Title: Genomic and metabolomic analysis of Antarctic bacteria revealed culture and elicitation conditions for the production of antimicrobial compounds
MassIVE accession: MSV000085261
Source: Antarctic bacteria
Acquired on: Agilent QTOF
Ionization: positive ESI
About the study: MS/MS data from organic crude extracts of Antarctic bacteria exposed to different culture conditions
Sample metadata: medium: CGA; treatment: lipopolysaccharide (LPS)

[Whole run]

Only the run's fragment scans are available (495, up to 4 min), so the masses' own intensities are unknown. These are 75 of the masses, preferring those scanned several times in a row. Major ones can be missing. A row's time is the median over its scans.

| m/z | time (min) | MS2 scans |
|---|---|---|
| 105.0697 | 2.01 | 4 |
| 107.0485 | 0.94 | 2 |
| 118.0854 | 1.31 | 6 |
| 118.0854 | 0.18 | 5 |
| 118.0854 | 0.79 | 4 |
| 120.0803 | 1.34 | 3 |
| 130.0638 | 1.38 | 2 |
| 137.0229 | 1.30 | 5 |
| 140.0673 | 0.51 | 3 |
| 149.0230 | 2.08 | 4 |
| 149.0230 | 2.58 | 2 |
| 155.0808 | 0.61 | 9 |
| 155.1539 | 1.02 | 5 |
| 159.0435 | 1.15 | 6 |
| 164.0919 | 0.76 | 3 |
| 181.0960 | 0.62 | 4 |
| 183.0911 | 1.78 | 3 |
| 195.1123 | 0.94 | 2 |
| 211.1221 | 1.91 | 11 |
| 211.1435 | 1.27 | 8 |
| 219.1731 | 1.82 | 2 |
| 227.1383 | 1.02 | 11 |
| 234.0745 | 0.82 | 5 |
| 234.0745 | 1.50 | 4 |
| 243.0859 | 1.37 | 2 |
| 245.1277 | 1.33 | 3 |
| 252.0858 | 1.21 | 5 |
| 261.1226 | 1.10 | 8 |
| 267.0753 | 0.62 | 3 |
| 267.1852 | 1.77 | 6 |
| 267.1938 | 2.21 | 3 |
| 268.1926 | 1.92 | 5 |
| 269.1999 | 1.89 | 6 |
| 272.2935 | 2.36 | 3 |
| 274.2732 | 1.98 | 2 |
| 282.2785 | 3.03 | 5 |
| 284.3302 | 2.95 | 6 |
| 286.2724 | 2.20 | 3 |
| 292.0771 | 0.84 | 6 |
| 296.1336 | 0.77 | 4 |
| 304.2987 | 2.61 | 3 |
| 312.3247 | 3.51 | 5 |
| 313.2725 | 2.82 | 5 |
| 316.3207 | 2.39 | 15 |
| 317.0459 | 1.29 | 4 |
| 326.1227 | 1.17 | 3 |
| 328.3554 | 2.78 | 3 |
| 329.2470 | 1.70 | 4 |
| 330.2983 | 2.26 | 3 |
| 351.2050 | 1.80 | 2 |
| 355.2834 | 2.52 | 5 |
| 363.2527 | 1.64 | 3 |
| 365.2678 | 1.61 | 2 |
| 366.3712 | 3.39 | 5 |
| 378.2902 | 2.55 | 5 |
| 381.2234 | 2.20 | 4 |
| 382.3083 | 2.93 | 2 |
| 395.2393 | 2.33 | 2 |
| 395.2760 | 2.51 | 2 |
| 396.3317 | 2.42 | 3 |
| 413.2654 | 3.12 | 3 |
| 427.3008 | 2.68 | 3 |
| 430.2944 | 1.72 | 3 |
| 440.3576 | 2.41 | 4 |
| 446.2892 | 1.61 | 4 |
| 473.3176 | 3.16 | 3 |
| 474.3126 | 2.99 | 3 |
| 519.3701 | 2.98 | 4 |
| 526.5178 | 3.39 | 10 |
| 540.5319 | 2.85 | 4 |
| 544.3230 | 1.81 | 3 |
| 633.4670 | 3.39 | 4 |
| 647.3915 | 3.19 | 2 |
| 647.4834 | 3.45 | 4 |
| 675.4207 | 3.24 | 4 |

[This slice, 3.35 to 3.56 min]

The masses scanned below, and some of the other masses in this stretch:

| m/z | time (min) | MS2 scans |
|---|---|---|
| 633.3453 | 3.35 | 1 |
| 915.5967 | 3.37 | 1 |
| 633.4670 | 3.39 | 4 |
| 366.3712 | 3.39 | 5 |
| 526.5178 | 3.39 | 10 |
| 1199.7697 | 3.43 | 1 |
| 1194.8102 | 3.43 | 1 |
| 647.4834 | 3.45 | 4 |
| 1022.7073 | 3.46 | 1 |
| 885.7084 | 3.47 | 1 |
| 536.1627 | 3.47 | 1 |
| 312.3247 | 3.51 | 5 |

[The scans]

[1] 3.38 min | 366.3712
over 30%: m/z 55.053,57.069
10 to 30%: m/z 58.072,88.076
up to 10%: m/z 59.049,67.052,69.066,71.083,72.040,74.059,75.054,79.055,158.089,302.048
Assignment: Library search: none. Tentative formulas, best first: C24H48NO+, score 0.85. If right, neutral C24H47NO, [M+H]+. Under C24H48NO+: fragment formulas: 88.076 C4H10NO+, 79.055 C6H7+, 57.069 C4H9+, 55.053 C4H7+.

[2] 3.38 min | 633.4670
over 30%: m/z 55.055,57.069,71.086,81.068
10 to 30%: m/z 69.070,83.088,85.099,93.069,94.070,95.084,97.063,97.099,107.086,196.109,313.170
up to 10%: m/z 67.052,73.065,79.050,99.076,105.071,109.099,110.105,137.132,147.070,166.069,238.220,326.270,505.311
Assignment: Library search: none. Tentative formulas, best first: C36H66NaO7+, score 0.10. Low-mass fragments fit 107.086 C8H11+, 71.086 C5H11+, 69.070 C5H9+, 57.069 C4H9+, 55.055 C4H7+.

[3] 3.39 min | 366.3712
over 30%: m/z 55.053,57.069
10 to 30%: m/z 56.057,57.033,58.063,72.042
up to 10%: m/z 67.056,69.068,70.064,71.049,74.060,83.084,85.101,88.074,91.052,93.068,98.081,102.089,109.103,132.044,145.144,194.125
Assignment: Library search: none. Tentative formulas, best first: C24H48NO+, score 0.69. If right, neutral C24H47NO, [M+H]+. Under C24H48NO+: peaks explained: 93.068 C7H9+, 88.074 C4H10NO+, 74.060 C3H8NO+, 71.049 C4H7O+, 70.064 C4H8N+, 69.068 C5H9+, 57.069 C4H9+, 57.033 C3H5O+, 55.053 C4H7+.

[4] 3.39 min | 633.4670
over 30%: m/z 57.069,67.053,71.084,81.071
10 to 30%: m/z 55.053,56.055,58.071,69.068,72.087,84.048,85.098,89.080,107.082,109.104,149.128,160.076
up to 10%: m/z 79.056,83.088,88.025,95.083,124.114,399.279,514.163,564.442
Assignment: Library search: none. Formula: undetermined. Low-mass fragments fit 81.071 C6H9+, 71.084 C5H11+, 57.069 C4H9+, 55.053 C4H7+.

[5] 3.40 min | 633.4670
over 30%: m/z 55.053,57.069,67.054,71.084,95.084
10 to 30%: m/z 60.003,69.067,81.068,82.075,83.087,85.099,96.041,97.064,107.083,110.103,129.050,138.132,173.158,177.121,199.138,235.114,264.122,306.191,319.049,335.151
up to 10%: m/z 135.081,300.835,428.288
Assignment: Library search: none. Formula: undetermined. Low-mass fragments fit 83.087 C6H11+, 71.084 C5H11+, 57.069 C4H9+, 55.053 C4H7+.

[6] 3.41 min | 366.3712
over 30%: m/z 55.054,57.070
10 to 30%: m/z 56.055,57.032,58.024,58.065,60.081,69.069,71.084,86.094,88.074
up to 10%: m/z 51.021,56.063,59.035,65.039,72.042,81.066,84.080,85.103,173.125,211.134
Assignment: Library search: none. Tentative formulas, best first: C24H48NO+, score 0.83. If right, neutral C24H47NO, [M+H]+. Under C24H48NO+: peaks explained: 88.074 C4H10NO+, 85.103 C6H13+, 84.080 C5H10N+, 71.084 C5H11+, 69.069 C5H9+, 60.081 C3H10N+, 58.065 C3H8N+, 57.070 C4H9+, 57.032 C3H5O+, 55.054 C4H7+.

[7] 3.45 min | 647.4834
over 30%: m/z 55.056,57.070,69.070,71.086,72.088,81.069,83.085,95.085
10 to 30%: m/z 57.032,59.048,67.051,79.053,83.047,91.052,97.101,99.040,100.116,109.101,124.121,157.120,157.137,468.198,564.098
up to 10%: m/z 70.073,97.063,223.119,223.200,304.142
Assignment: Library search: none. Tentative formulas, best first: C39H67O7+, score 0.25. Low-mass fragments fit 97.101 C7H13+, 83.085 C6H11+, 71.086 C5H11+, 69.070 C5H9+, 59.048 C3H7O+, 57.070 C4H9+, 57.032 C3H5O+, 55.056 C4H7+.

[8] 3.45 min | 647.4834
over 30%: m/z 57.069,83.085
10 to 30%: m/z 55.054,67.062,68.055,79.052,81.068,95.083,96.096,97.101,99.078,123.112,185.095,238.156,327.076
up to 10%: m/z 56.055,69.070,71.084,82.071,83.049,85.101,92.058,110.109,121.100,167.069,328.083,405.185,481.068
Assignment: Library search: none. Formula: undetermined. Low-mass fragments fit 97.101 C7H13+, 85.101 C6H13+, 83.085 C6H11+, 71.084 C5H11+, 69.070 C5H9+, 57.069 C4H9+, 55.054 C4H7+.

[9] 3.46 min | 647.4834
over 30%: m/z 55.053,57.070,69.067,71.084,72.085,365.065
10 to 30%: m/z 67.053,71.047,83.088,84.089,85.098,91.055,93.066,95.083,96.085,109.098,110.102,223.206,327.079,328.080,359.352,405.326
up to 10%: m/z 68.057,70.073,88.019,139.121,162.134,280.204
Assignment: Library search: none. Formula: undetermined. Low-mass fragments fit 91.055 C7H7+, 71.084 C5H11+, 57.070 C4H9+, 55.053 C4H7+.

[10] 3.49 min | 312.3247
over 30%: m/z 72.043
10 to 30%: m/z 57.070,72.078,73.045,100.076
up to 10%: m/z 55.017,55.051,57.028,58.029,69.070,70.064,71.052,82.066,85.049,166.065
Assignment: Ion C20H42NO+, likely [M+H]+ of C20H41NO; structure open.
Annotated peaks: m/z 55.017 C3H3O+; m/z 57.070 C4H9+; m/z 69.070 C5H9+; m/z 70.064 C4H8N+; m/z 72.043 C3H6NO+; m/z 82.066 C5H8N+; m/z 100.076 C5H10NO+

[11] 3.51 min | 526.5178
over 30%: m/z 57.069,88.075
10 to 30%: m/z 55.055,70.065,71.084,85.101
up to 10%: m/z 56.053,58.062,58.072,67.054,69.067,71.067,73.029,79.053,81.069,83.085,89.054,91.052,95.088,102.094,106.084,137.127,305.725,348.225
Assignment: Composition C33H68NO3+; not identified further.
Annotated peaks: m/z 55.055 C4H7+; m/z 57.069 C4H9+; m/z 67.054 C5H7+; m/z 71.084 C5H11+; m/z 81.069 C6H9+; m/z 83.085 C6H11+; m/z 85.101 C6H13+

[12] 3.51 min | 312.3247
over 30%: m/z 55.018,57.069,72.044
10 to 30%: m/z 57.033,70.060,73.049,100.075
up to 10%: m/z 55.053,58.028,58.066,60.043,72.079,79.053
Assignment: Ion C20H42NO+, likely [M+H]+ of C20H41NO; structure open.
Chance of each structure for C20H41NO [M+H]+: N,N-dimethyloctadecanamide, CCCCCCCCCCCCCCCCCC(=O)N(C)C, p=0.43; not listed, p=0.57
Annotated peaks: m/z 55.018 C3H3O+; m/z 55.053 C4H7+; m/z 57.033 C3H5O+; m/z 57.069 C4H9+; m/z 58.028 C2H4NO+; m/z 58.066 C3H8N+; m/z 60.043 C2H6NO+; m/z 72.044 C3H6NO+; m/z 100.075 C5H10NO+

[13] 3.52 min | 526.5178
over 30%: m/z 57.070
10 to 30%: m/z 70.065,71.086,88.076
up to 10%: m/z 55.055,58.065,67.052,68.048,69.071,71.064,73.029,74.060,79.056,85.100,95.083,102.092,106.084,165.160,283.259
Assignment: Composition C33H68NO3+; not identified further.
Annotated peaks: m/z 57.070 C4H9+; m/z 71.086 C5H11+; m/z 73.029 C3H5O2+; m/z 85.100 C6H13+

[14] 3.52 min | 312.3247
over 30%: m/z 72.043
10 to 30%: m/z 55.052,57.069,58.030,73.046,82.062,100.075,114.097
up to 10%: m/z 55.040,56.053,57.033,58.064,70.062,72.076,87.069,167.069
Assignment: Ion C20H42NO+, likely [M+H]+ of C20H41NO; structure open.
Annotated peaks: m/z 57.033 C3H5O+; m/z 57.069 C4H9+; m/z 58.030 C2H4NO+; m/z 58.064 C3H8N+; m/z 72.043 C3H6NO+; m/z 100.075 C5H10NO+

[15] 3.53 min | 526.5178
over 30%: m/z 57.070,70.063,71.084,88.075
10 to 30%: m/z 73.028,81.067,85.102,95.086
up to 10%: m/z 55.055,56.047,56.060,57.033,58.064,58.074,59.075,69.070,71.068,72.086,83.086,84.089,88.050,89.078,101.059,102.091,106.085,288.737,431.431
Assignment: Composition C33H68NO3+; not identified further.
Annotated peaks: m/z 55.055 C4H7+; m/z 57.070 C4H9+; m/z 69.070 C5H9+; m/z 71.084 C5H11+; m/z 73.028 C3H5O2+; m/z 83.086 C6H11+; m/z 85.102 C6H13+; m/z 95.086 C7H11+

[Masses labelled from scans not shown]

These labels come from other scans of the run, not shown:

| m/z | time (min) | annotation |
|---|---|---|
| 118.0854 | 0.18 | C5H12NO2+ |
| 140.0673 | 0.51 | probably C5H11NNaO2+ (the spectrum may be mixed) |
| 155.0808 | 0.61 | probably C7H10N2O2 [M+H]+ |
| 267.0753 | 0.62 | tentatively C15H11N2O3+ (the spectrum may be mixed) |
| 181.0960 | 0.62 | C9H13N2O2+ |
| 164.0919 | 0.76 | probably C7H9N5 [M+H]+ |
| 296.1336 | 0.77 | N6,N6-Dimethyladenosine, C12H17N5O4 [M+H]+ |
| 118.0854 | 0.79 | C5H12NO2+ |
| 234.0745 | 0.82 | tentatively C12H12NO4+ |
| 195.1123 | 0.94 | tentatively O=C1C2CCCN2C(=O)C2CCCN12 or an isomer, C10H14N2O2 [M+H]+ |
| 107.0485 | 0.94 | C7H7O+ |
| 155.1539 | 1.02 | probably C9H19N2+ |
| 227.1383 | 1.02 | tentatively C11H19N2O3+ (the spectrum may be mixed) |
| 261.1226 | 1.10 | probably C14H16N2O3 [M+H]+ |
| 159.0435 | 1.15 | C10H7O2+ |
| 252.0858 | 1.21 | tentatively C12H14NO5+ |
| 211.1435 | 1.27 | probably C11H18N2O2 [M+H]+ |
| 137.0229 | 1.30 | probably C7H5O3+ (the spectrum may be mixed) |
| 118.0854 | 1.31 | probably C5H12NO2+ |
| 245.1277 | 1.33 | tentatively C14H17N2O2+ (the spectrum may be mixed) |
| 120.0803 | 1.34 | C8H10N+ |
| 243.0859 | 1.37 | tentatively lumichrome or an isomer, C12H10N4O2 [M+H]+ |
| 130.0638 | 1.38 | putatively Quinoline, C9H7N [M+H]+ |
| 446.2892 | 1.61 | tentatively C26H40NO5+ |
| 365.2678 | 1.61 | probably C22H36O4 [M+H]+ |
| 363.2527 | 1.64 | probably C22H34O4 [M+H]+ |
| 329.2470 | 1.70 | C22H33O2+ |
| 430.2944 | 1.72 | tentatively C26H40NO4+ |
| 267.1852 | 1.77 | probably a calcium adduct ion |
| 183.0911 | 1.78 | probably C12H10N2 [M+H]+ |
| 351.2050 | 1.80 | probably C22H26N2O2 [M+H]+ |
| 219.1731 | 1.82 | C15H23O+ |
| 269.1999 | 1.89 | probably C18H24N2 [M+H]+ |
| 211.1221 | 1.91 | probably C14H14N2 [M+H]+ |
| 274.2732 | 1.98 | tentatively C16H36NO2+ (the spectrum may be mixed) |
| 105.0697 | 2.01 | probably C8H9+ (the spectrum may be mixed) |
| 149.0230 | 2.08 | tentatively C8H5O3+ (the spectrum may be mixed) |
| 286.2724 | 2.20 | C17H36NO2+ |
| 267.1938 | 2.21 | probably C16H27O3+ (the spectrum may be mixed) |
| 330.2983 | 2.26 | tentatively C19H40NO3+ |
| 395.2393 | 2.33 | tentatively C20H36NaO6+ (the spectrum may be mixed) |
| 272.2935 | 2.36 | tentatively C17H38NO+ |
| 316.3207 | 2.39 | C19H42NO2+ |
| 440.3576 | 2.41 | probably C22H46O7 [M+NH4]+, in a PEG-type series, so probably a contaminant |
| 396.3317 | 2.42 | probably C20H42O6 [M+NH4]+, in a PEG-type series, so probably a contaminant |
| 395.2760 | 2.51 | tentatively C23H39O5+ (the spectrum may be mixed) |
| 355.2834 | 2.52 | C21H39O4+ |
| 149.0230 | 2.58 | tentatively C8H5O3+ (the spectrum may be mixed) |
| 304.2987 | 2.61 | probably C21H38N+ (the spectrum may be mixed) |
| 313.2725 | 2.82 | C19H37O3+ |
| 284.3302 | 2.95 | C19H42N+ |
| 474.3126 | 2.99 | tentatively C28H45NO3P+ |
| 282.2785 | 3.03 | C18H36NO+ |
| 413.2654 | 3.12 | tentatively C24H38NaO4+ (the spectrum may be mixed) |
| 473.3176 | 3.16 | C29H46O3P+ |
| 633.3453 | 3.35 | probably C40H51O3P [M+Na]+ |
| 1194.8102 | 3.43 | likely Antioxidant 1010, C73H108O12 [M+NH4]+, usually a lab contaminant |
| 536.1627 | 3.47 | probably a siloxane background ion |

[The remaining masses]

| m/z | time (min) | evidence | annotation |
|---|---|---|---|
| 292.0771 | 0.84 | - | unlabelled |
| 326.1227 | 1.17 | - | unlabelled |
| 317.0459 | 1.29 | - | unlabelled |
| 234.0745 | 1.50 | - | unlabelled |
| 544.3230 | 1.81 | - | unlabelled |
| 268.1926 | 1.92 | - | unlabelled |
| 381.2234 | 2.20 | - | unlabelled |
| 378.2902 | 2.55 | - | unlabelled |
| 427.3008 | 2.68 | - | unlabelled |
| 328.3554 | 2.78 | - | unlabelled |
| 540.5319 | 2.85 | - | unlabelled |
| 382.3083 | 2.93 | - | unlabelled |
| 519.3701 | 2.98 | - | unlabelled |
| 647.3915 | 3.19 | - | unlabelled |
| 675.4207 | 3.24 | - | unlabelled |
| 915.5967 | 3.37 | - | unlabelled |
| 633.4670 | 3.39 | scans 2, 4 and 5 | unlabelled |
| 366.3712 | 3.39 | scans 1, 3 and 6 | unlabelled |
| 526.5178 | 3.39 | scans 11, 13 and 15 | C33H68NO3+ |
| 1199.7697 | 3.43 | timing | probably [M+Na]+ of the molecule that gives 1194.8102 (likely Antioxidant 1010), usually a lab contaminant |
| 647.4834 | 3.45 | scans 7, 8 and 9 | unlabelled |
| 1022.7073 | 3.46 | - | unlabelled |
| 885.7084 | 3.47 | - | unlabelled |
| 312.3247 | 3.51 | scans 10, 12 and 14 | probably C20H41NO [M+H]+ |

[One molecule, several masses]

- At 3.43 min, 2 masses probably come from one molecule, likely Antioxidant 1010 (C73H108O12), usually a lab contaminant: 1194.8102 [M+NH4]+ and 1199.7697 [M+Na]+.